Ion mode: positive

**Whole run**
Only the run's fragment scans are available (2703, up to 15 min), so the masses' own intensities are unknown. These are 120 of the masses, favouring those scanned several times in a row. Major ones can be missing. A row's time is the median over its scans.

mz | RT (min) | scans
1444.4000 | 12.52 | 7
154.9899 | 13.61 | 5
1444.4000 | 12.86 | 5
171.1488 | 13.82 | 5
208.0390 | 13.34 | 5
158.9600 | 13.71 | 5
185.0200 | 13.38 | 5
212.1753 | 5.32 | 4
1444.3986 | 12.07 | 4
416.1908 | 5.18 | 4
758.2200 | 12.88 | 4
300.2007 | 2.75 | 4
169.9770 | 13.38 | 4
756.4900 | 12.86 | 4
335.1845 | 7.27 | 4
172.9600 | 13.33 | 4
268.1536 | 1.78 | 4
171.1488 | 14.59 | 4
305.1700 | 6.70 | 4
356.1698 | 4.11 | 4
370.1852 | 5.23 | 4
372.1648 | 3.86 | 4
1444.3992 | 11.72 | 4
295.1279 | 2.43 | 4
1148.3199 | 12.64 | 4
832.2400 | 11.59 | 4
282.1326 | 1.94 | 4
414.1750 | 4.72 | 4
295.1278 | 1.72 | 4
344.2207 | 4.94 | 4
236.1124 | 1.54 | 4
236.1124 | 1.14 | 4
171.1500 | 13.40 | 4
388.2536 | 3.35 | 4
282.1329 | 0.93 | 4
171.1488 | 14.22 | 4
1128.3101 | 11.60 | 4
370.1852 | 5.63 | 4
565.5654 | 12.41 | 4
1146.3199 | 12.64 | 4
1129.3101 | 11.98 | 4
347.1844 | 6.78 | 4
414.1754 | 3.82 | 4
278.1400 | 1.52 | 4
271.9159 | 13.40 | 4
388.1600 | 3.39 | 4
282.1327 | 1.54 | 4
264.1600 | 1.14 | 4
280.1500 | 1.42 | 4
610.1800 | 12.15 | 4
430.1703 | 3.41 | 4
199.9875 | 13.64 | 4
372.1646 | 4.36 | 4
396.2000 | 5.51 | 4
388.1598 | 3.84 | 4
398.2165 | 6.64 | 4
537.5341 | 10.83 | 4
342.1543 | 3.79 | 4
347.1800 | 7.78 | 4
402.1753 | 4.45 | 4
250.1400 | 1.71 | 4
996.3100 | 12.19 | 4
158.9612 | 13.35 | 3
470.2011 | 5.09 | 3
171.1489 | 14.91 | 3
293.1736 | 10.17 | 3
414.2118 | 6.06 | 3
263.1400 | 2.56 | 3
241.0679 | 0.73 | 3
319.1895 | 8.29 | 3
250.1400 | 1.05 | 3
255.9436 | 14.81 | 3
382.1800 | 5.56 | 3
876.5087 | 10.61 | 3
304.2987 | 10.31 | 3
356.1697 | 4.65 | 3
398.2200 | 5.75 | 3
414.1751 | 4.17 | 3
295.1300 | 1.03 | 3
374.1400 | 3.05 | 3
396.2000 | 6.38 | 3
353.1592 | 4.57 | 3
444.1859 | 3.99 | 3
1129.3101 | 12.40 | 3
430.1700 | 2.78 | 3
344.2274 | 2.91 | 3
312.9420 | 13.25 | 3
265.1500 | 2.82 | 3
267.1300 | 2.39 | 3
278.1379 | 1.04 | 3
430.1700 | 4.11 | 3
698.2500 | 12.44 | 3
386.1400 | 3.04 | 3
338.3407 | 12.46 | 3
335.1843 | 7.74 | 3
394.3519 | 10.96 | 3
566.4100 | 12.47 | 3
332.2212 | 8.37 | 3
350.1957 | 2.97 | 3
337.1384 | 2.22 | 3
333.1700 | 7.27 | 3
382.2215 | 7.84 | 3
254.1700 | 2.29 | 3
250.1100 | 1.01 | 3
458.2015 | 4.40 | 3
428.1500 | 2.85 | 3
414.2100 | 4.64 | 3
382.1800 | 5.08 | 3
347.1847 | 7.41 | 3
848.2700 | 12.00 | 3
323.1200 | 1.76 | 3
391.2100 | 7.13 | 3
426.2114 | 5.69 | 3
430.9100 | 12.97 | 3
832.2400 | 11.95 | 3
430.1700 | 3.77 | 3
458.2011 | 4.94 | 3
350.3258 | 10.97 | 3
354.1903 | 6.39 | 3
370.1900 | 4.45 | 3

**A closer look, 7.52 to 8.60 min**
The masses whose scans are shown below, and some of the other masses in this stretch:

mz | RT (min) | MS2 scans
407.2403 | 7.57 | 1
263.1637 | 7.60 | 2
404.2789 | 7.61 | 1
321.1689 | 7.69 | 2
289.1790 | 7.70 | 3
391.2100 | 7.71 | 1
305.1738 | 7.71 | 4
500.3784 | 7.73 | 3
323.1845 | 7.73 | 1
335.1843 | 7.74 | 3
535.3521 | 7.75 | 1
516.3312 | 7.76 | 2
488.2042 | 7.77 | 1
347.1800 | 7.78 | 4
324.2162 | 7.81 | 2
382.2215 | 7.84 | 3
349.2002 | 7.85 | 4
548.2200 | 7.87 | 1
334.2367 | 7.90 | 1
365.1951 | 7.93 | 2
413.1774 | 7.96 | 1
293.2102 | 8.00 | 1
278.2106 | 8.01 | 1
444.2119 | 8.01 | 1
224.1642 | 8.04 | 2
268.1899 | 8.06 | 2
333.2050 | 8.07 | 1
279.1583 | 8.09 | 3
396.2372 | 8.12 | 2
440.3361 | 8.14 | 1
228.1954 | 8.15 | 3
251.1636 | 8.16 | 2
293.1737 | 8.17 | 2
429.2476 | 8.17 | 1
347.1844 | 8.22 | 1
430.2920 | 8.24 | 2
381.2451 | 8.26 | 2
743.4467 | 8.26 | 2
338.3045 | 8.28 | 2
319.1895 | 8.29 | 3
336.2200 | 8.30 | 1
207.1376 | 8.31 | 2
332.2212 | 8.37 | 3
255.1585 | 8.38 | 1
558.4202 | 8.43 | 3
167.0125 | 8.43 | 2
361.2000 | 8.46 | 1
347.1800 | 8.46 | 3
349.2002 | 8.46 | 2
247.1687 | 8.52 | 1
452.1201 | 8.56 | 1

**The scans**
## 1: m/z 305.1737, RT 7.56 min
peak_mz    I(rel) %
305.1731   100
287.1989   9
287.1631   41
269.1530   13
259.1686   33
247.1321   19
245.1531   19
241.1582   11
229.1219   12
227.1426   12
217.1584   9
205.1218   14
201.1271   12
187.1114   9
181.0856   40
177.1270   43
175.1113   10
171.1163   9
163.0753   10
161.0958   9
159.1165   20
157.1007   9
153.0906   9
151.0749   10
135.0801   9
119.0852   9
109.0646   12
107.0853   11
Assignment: The ion is C18H25O4+. Possibly formed in the source. Estimated probability 1.00.
Assigned peaks: m/z 107.0853 C8H11+; m/z 109.0646 C7H9O+; m/z 119.0852 C9H11+; m/z 135.0801 C9H11O+; m/z 151.0749 C9H11O2+; m/z 153.0906 C9H13O2+; m/z 157.1007 C12H13+; m/z 159.1165 C12H15+; m/z 161.0958 C11H13O+; m/z 163.0753 C10H11O2+; m/z 171.1163 C13H15+; m/z 175.1113 C12H15O+; m/z 177.1270 C12H17O+; m/z 181.0856 C10H13O3+; m/z 187.1114 C13H15O+; m/z 201.1271 C14H17O+; m/z 205.1218 C13H17O2+; m/z 217.1584 C15H21O+ (C3H4O3 lost); m/z 227.1426 C16H19O+ (C2H6O3 lost); m/z 229.1219 C15H17O2+ (C3H8O2 lost); m/z 241.1582 C17H21O+ (CH2O2 + H2O lost); m/z 245.1531 C16H21O2+ (C2H4O2 lost); m/z 247.1321 C15H19O3+ (C3H6O lost); m/z 259.1686 C17H23O2+ (CH2O2 lost); m/z 269.1530 C18H21O2+ (2 H2O lost); m/z 287.1631 C18H23O3+ (H2O lost); m/z 305.1731 precursor

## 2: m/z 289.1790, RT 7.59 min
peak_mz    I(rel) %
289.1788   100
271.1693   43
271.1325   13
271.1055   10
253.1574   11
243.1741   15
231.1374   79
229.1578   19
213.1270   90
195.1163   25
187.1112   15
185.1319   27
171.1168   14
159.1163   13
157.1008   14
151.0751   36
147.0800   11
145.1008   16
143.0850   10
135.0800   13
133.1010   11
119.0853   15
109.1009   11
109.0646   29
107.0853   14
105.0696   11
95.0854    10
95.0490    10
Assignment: The ion is C18H25O3+. Estimated probability 0.99.
Assigned peaks: m/z 95.0490 C6H7O+; m/z 95.0854 C7H11+; m/z 105.0696 C8H9+; m/z 107.0853 C8H11+; m/z 109.0646 C7H9O+; m/z 109.1009 C8H13+; m/z 119.0853 C9H11+; m/z 135.0800 C9H11O+; m/z 143.0850 C11H11+; m/z 147.0800 C10H11O+; m/z 151.0751 C9H11O2+; m/z 157.1008 C12H13+; m/z 159.1163 C12H15+; m/z 171.1168 C13H15+; m/z 185.1319 C14H17+; m/z 187.1112 C13H15O+; m/z 195.1163 C15H15+; m/z 213.1270 C15H17O+ (C3H8O2 lost); m/z 229.1578 C16H21O+ (C2H4O2 lost); m/z 231.1374 C15H19O2+ (C3H6O lost); m/z 243.1741 C17H23O+ (CH2O2 lost); m/z 253.1574 C18H21O+ (2 H2O lost); m/z 271.1693 C18H23O2+ (H2O lost); m/z 289.1788 precursor

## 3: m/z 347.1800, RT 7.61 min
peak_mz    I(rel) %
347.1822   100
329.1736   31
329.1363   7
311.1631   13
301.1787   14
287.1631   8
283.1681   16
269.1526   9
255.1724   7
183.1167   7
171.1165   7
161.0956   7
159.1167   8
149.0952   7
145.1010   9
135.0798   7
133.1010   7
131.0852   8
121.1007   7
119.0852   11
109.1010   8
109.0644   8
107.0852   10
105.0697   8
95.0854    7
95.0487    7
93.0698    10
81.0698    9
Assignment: Low-mass fragments fit 171.1165 C13H15+, 159.1167 C12H15+, 135.0798 C9H11O+, 131.0852 C10H11+, 119.0852 C9H11+, 109.1010 C8H13+, 109.0644 C7H9O+, 107.0852 C8H11+, 105.0697 C8H9+, 95.0854 C7H11+, 95.0487 C6H7O+, 93.0698 C7H9+, 81.0698 C6H9+. No formula scored well. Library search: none.

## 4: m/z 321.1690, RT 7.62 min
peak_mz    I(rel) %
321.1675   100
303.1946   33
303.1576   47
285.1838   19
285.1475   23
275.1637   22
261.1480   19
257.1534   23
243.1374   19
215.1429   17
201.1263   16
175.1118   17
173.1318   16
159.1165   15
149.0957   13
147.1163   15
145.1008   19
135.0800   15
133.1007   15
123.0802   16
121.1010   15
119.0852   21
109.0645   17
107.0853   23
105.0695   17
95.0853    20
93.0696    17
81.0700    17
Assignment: Likely formula C18H24O5 ([M+H]+, ion C18H25O5+). Estimated probability 0.90.
Assigned peaks: m/z 81.0700 C6H9+; m/z 93.0696 C7H9+; m/z 95.0853 C7H11+; m/z 105.0695 C8H9+; m/z 107.0853 C8H11+; m/z 109.0645 C7H9O+; m/z 119.0852 C9H11+; m/z 123.0802 C8H11O+; m/z 135.0800 C9H11O+; m/z 147.1163 C11H15+; m/z 149.0957 C10H13O+; m/z 159.1165 C12H15+; m/z 173.1318 C13H17+; m/z 175.1118 C12H15O+; m/z 201.1263 C14H17O+; m/z 215.1429 C15H19O+; m/z 243.1374 C16H19O2+ (C2H6O3 lost); m/z 257.1534 C17H21O2+ (CH2O2 + H2O lost); m/z 261.1480 C16H21O3+ (C2H4O2 lost); m/z 275.1637 C17H23O3+ (CH2O2 lost); m/z 285.1475 C18H21O3+ (2 H2O lost); m/z 303.1576 C18H23O4+ (H2O lost); m/z 321.1675 precursor

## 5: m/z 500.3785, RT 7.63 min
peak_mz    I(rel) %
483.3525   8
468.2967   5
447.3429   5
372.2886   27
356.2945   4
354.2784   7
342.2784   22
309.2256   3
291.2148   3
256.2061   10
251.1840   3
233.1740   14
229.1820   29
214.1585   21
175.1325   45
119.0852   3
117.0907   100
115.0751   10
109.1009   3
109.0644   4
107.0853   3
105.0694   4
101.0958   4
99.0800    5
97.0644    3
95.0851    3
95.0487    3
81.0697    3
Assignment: The ion is C24H54NO9+. Estimated probability 0.99. Likely class: Organooxygen compounds.
Assigned peaks: m/z 99.0800 C6H11O+; m/z 101.0958 C6H13O+; m/z 109.0644 C7H9O+; m/z 115.0751 C6H11O2+; m/z 117.0907 C6H13O2+; m/z 175.1325 C9H19O3+; m/z 214.1585 C15H20N+; m/z 229.1820 C16H23N+•; m/z 233.1740 C12H25O4+; m/z 256.2061 C18H26N+; m/z 483.3525 C24H51O9+ (NH3 lost)

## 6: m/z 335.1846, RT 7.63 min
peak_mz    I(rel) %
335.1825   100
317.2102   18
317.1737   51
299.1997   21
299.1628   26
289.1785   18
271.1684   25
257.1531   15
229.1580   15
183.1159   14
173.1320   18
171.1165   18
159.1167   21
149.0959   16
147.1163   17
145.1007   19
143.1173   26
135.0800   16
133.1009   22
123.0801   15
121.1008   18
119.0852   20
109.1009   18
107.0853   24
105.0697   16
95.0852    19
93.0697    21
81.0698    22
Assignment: The ion is C19H27O5+. Estimated probability 1.00.
Assigned peaks: m/z 81.0698 C6H9+; m/z 93.0697 C7H9+; m/z 95.0852 C7H11+; m/z 105.0697 C8H9+; m/z 107.0853 C8H11+; m/z 109.1009 C8H13+; m/z 119.0852 C9H11+; m/z 123.0801 C8H11O+; m/z 135.0800 C9H11O+; m/z 147.1163 C11H15+; m/z 149.0959 C10H13O+; m/z 159.1167 C12H15+; m/z 171.1165 C13H15+; m/z 173.1320 C13H17+; m/z 183.1159 C14H15+; m/z 229.1580 C16H21O+; m/z 257.1531 C17H21O2+ (C2H6O3 lost); m/z 271.1684 C18H23O2+ (CH2O2 + H2O lost); m/z 289.1785 C18H25O3+ (CH2O2 lost); m/z 299.1628 C19H23O3+ (2 H2O lost); m/z 317.1737 C19H25O4+ (H2O lost); m/z 335.1825 precursor

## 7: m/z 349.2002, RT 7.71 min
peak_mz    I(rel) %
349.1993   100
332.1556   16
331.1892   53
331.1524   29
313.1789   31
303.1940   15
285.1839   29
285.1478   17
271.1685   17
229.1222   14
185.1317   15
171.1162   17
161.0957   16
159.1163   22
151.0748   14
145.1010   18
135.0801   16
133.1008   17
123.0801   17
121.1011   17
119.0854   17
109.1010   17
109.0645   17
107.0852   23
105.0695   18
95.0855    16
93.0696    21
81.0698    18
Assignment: Likely formula C20H28O5 ([M+H]+, ion C20H29O5+). Estimated probability 0.88.
Assigned peaks: m/z 81.0698 C6H9+; m/z 93.0696 C7H9+; m/z 95.0855 C7H11+; m/z 105.0695 C8H9+; m/z 107.0852 C8H11+; m/z 109.0645 C7H9O+; m/z 109.1010 C8H13+; m/z 119.0854 C9H11+; m/z 123.0801 C8H11O+; m/z 135.0801 C9H11O+; m/z 151.0748 C9H11O2+; m/z 159.1163 C12H15+; m/z 161.0957 C11H13O+; m/z 171.1162 C13H15+; m/z 185.1317 C14H17+; m/z 229.1222 C15H17O2+; m/z 271.1685 C18H23O2+ (C2H6O3 lost); m/z 285.1478 C18H21O3+; m/z 285.1839 C19H25O2+ (CH2O2 + H2O lost); m/z 303.1940 C19H27O3+ (CH2O2 lost); m/z 313.1789 C20H25O3+ (2 H2O lost); m/z 331.1892 C20H27O4+ (H2O lost); m/z 349.1993 precursor

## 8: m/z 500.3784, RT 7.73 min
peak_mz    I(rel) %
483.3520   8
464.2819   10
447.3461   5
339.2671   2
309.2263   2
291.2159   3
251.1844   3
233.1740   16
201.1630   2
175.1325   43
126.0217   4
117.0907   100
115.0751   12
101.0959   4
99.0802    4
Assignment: [M+NH4]+ of C24H50O9; probably PPG (8), CC(O)COC(C)COC(C)COC(C)COC(C)COC(C)COC(C)COC(C)CO or a near isomer. Estimated probability 0.82. Likely class: Organooxygen compounds.
Assigned peaks: m/z 99.0802 C6H11O+; m/z 101.0959 C6H13O+; m/z 115.0751 C6H11O2+; m/z 117.0907 C6H13O2+; m/z 175.1325 C9H19O3+; m/z 233.1740 C12H25O4+; m/z 483.3520 C24H51O9+ (NH3 lost)
Structure candidates for C24H50O9 [M+NH4]+, most likely first: PPG (8), CC(O)COC(C)COC(C)COC(C)COC(C)COC(C)COC(C)COC(C)CO, p=0.21; not listed, p=0.79

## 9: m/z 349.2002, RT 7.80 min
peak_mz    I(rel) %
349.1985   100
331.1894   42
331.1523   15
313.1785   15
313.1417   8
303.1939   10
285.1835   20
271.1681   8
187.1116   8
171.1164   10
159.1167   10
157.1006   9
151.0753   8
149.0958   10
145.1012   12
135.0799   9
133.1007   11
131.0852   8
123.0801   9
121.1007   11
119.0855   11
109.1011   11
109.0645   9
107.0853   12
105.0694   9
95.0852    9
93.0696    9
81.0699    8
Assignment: Likely formula C20H28O5 ([M+H]+, ion C20H29O5+). Estimated probability 0.89.
Assigned peaks: m/z 81.0699 C6H9+; m/z 93.0696 C7H9+; m/z 95.0852 C7H11+; m/z 105.0694 C8H9+; m/z 107.0853 C8H11+; m/z 109.0645 C7H9O+; m/z 109.1011 C8H13+; m/z 119.0855 C9H11+; m/z 123.0801 C8H11O+; m/z 131.0852 C10H11+; m/z 135.0799 C9H11O+; m/z 149.0958 C10H13O+; m/z 151.0753 C9H11O2+; m/z 157.1006 C12H13+; m/z 159.1167 C12H15+; m/z 171.1164 C13H15+; m/z 187.1116 C13H15O+; m/z 271.1681 C18H23O2+ (C2H6O3 lost); m/z 285.1835 C19H25O2+ (CH2O2 + H2O lost); m/z 303.1939 C19H27O3+ (CH2O2 lost); m/z 313.1785 C20H25O3+ (2 H2O lost); m/z 331.1894 C20H27O4+ (H2O lost); m/z 349.1985 precursor

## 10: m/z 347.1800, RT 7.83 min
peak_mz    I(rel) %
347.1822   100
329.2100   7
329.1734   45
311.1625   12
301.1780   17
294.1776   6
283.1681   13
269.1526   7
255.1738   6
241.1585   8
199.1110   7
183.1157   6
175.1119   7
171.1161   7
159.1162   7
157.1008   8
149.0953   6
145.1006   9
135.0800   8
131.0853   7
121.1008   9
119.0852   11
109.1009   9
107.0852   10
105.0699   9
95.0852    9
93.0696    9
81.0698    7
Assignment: Low-mass fragments fit 171.1161 C13H15+, 159.1162 C12H15+, 157.1008 C12H13+, 135.0800 C9H11O+, 131.0853 C10H11+, 119.0852 C9H11+, 109.1009 C8H13+, 107.0852 C8H11+, 105.0699 C8H9+, 95.0852 C7H11+, 93.0696 C7H9+, 81.0698 C6H9+. No formula scored well. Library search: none.

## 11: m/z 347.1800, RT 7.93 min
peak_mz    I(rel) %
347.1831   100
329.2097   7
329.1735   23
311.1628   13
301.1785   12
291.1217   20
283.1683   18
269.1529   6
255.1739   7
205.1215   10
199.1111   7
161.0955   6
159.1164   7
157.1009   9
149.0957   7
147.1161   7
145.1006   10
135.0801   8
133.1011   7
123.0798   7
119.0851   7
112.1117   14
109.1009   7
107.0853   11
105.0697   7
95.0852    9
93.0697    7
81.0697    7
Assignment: Low-mass fragments fit 159.1164 C12H15+, 157.1009 C12H13+, 149.0957 C10H13O+, 147.1161 C11H15+, 135.0801 C9H11O+, 123.0798 C8H11O+, 119.0851 C9H11+, 112.1117 C7H14N+, 109.1009 C8H13+, 107.0853 C8H11+, 105.0697 C8H9+, 95.0852 C7H11+, 93.0697 C7H9+, 81.0697 C6H9+. No formula scored well. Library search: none.

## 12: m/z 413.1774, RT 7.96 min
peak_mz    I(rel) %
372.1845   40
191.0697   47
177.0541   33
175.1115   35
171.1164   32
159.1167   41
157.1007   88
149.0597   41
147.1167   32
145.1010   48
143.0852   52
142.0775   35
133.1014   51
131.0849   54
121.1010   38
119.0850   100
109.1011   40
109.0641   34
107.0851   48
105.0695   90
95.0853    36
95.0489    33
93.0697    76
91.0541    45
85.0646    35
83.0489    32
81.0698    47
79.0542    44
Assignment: Low-mass fragments fit 171.1164 C13H15+, 159.1167 C12H15+, 157.1007 C12H13+, 147.1167 C11H15+, 143.0852 C11H11+, 131.0849 C10H11+, 119.0850 C9H11+, 109.1011 C8H13+, 109.0641 C7H9O+, 107.0851 C8H11+, 105.0695 C8H9+, 95.0853 C7H11+, 95.0489 C6H7O+, 93.0697 C7H9+, 91.0541 C7H7+, 85.0646 C5H9O+, 83.0489 C5H7O+, 81.0698 C6H9+, 79.0542 C6H7+. Formula candidates: C24H29O4S+, score 0.43; C18H30NaO9+, score 0.32. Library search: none.

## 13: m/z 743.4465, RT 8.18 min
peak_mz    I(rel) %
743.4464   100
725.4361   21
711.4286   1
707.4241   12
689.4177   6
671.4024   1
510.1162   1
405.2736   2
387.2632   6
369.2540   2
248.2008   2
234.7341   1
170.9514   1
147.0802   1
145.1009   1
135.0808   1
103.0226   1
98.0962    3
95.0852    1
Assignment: Precursor loses H2O to 725.4361, 2 H2O to 707.4241. Low-mass fragments fit 98.0962 C6H12N+. No formula scored well. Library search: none.

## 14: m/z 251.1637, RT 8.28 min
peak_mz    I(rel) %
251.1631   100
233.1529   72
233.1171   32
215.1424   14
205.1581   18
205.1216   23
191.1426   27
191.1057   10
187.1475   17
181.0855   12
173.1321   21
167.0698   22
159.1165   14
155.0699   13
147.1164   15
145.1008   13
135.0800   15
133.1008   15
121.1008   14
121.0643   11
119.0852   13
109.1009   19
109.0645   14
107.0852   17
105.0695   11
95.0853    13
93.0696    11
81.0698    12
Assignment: Likely formula C15H22O3 ([M+H]+, ion C15H23O3+). Estimated probability 0.88.
Assigned peaks: m/z 81.0698 C6H9+; m/z 93.0696 C7H9+; m/z 95.0853 C7H11+; m/z 105.0695 C8H9+; m/z 107.0852 C8H11+; m/z 109.0645 C7H9O+; m/z 109.1009 C8H13+; m/z 119.0852 C9H11+; m/z 121.0643 C8H9O+; m/z 135.0800 C9H11O+; m/z 147.1164 C11H15+; m/z 155.0699 C8H11O3+ (C7H12 lost); m/z 159.1165 C12H15+ (C3H8O3 lost); m/z 167.0698 C9H11O3+ (C6H12 lost); m/z 173.1321 C13H17+ (C2H6O3 lost); m/z 181.0855 C10H13O3+ (C5H10 lost); m/z 187.1475 C14H19+ (CH2O2 + H2O lost); m/z 191.1057 C12H15O2+ (C3H8O lost); m/z 191.1426 C13H19O+ (C2H4O2 lost); m/z 205.1216 C13H17O2+ (C2H6O lost); m/z 205.1581 C14H21O+ (CH2O2 lost); m/z 215.1424 C15H19O+ (2 H2O lost); m/z 233.1529 C15H21O2+ (H2O lost); m/z 251.1631 precursor

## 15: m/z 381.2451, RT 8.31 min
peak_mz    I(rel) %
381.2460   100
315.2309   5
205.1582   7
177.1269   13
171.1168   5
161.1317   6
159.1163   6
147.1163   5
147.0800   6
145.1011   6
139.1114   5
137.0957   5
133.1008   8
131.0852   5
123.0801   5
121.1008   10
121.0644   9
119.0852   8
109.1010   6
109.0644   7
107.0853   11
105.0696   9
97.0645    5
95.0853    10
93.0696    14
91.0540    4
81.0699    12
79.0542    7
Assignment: Formula candidates: C22H37O3S+, score 0.54. If C22H37O3S+: assigned product ions: 315.2309 C21H31O2+, 205.1582 C14H21O+, 177.1269 C12H17O+, 171.1168 C13H15+, 161.1317 C12H17+, 159.1163 C12H15+, 147.1163 C11H15+, 147.0800 C10H11O+, 139.1114 C9H15O+, 137.0957 C9H13O+, 131.0852 C10H11+, 123.0801 C8H11O+, 121.0644 C8H9O+, 119.0852 C9H11+, 109.1010 C8H13+, 109.0644 C7H9O+, 107.0853 C8H11+, 105.0696 C8H9+, 97.0645 C6H9O+, 95.0853 C7H11+, 93.0696 C7H9+, 91.0540 C7H7+, 81.0699 C6H9+, 79.0542 C6H7+. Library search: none.

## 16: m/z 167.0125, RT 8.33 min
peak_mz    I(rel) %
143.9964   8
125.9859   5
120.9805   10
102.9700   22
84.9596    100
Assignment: Reads as inorganic or metal-containing ion. Estimated probability 0.80.

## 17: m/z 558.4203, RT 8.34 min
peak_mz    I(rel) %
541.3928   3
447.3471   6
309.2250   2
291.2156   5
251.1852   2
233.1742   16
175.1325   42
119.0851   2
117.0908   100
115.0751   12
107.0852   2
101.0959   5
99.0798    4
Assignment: [M+NH4]+ of C27H56O10; best candidate, uncertain: PPG (9), CC(O)COC(C)COC(C)COC(C)COC(C)COC(C)COC(C)COC(C)COC(C)CO. Estimated probability 0.67. Likely class: Organooxygen compounds.
Assigned peaks: m/z 101.0959 C6H13O+; m/z 115.0751 C6H11O2+; m/z 117.0908 C6H13O2+; m/z 175.1325 C9H19O3+; m/z 233.1742 C12H25O4+; m/z 291.2156 C15H31O5+
Structure candidates for C27H56O10 [M+NH4]+, most likely first: PPG (9), CC(O)COC(C)COC(C)COC(C)COC(C)COC(C)COC(C)COC(C)COC(C)CO, p=0.67; not listed, p=0.33

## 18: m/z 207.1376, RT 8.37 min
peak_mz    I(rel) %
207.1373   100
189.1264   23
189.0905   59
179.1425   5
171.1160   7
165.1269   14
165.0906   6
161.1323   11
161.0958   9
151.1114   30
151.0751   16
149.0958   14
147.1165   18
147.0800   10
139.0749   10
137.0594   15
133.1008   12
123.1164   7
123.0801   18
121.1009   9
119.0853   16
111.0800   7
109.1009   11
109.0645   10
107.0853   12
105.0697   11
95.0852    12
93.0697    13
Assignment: The ion is C13H19O2+. Estimated probability 1.00.
Assigned peaks: m/z 93.0697 C7H9+; m/z 95.0852 C7H11+; m/z 105.0697 C8H9+; m/z 107.0853 C8H11+; m/z 109.0645 C7H9O+ (C6H10O lost); m/z 109.1009 C8H13+ (C5H6O2 lost); m/z 111.0800 C7H11O+ (C6H8O lost); m/z 119.0853 C9H11+ (C4H8O2 lost); m/z 123.0801 C8H11O+ (C5H8O lost); m/z 123.1164 C9H15+ (C4H4O2 lost); m/z 137.0594 C8H9O2+ (C5H10 lost); m/z 139.0749 C8H11O2+ (C5H8 lost); m/z 147.0800 C10H11O+ (C3H8O lost); m/z 147.1165 C11H15+ (C2H4O2 lost); m/z 149.0958 C10H13O+ (C3H6O lost); m/z 151.0751 C9H11O2+ (C4H8 lost); m/z 151.1114 C10H15O+ (C3H4O lost); m/z 161.0958 C11H13O+ (C2H6O lost); m/z 161.1323 C12H17+ (CH2O2 lost); m/z 165.0906 C10H13O2+ (C3H6 lost); m/z 165.1269 C11H17O+ (C2H2O lost); m/z 171.1160 C13H15+ (2 H2O lost); m/z 179.1425 C12H19O+ (CO lost); m/z 189.1264 C13H17O+ (H2O lost); m/z 207.1373 precursor

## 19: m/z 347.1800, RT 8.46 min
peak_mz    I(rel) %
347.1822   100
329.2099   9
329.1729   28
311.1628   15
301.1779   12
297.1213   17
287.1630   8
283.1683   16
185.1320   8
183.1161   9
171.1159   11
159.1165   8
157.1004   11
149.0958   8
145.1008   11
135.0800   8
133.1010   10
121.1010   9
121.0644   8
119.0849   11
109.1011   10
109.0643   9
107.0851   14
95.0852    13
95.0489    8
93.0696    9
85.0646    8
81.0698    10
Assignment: Low-mass fragments fit 171.1159 C13H15+, 159.1165 C12H15+, 157.1004 C12H13+, 149.0958 C10H13O+, 135.0800 C9H11O+, 121.0644 C8H9O+, 119.0849 C9H11+, 109.1011 C8H13+, 109.0643 C7H9O+, 107.0851 C8H11+, 95.0852 C7H11+, 95.0489 C6H7O+, 93.0696 C7H9+, 85.0646 C5H9O+, 81.0698 C6H9+. No formula scored well. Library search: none.

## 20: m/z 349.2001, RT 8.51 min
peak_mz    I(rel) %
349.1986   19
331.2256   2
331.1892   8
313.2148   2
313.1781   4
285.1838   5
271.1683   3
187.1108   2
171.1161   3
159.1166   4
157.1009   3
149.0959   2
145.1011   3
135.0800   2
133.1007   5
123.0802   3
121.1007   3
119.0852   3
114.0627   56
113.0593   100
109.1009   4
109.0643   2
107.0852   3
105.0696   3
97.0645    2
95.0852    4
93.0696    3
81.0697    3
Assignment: Likely formula C20H28O5 ([M+H]+, ion C20H29O5+). Estimated probability 0.85.
Assigned peaks: m/z 113.0593 C6H9O2+; m/z 285.1838 C19H25O2+ (CH2O2 + H2O lost); m/z 313.1781 C20H25O3+ (2 H2O lost); m/z 331.1892 C20H27O4+ (H2O lost); m/z 349.1986 precursor

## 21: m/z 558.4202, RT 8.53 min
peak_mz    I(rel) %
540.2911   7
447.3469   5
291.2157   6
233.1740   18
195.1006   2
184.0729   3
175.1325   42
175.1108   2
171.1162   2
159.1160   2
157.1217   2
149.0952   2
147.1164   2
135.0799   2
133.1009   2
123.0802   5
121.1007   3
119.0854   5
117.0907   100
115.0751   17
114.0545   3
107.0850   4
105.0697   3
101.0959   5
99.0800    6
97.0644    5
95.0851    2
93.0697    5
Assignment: [M+NH4]+ of C27H56O10; best candidate, uncertain: PPG (9), CC(O)COC(C)COC(C)COC(C)COC(C)COC(C)COC(C)COC(C)COC(C)CO. Estimated probability 0.65. Likely class: Organooxygen compounds.
Assigned peaks: m/z 93.0697 C7H9+; m/z 97.0644 C6H9O+; m/z 99.0800 C6H11O+; m/z 101.0959 C6H13O+; m/z 107.0850 C8H11+; m/z 115.0751 C6H11O2+; m/z 117.0907 C6H13O2+; m/z 119.0854 C9H11+; m/z 123.0802 C8H11O+; m/z 175.1325 C9H19O3+; m/z 233.1740 C12H25O4+; m/z 291.2157 C15H31O5+
Structure candidates for C27H56O10 [M+NH4]+, most likely first: PPG (9), CC(O)COC(C)COC(C)COC(C)COC(C)COC(C)COC(C)COC(C)COC(C)CO, p=0.65; not listed, p=0.35

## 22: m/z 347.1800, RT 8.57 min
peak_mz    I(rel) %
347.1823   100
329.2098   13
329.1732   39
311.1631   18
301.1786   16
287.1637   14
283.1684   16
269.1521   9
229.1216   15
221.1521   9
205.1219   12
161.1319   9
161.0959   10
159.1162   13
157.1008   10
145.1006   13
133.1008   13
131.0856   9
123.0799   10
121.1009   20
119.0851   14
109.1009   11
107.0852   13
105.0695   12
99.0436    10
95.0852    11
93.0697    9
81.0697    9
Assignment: Low-mass fragments fit 161.1319 C12H17+, 159.1162 C12H15+, 157.1008 C12H13+, 131.0856 C10H11+, 123.0799 C8H11O+, 119.0851 C9H11+, 109.1009 C8H13+, 107.0852 C8H11+, 105.0695 C8H9+, 99.0436 C5H7O2+, 95.0852 C7H11+, 93.0697 C7H9+, 81.0697 C6H9+. No formula scored well. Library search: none.

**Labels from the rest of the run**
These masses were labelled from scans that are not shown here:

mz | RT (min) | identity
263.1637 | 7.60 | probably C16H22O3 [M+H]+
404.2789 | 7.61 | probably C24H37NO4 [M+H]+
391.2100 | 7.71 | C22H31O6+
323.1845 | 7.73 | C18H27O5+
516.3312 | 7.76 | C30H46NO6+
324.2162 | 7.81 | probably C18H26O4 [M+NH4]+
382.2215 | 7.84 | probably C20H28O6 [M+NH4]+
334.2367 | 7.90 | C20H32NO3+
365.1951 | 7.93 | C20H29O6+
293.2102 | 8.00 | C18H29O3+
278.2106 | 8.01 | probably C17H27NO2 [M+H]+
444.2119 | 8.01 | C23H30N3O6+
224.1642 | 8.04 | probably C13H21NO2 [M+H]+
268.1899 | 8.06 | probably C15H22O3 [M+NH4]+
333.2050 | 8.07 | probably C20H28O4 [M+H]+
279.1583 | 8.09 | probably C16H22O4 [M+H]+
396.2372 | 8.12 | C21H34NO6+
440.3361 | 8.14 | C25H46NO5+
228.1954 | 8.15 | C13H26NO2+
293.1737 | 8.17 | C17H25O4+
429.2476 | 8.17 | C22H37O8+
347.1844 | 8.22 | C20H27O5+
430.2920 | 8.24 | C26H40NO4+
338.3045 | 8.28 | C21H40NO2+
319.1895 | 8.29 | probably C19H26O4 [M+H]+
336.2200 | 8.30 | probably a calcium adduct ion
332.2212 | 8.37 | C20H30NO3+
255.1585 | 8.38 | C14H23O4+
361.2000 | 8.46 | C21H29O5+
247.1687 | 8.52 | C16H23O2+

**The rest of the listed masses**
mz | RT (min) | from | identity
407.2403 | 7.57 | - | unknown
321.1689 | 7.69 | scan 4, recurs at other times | probably C18H24O5 [M+H]+ (perhaps background, or a peak's tail)
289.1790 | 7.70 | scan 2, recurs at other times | C18H25O3+ (perhaps background, or a peak's tail)
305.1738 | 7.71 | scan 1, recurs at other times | C18H25O4+ (perhaps background, or a peak's tail)
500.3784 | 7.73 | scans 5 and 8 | likely PPG (8) or an isomer, C24H50O9 [M+NH4]+, usually a lab contaminant
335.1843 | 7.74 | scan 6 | C19H27O5+
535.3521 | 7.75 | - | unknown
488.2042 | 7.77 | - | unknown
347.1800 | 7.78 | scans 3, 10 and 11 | unknown
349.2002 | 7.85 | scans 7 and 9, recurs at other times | probably C20H28O5 [M+H]+ (perhaps background, or a peak's tail)
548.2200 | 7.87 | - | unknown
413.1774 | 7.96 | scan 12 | unknown
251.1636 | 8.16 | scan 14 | probably C15H22O3 [M+H]+
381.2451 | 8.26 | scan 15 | unknown
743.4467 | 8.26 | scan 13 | unknown
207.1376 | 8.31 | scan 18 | C13H19O2+
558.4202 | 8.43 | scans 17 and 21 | tentatively PPG (9), C27H56O10 [M+NH4]+, usually a lab contaminant
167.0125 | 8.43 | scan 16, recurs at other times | probably an inorganic or metal-containing ion (perhaps background, or a peak's tail)
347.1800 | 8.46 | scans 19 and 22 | unknown
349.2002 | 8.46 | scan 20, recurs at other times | probably C20H28O5 [M+H]+ (perhaps background, or a peak's tail)
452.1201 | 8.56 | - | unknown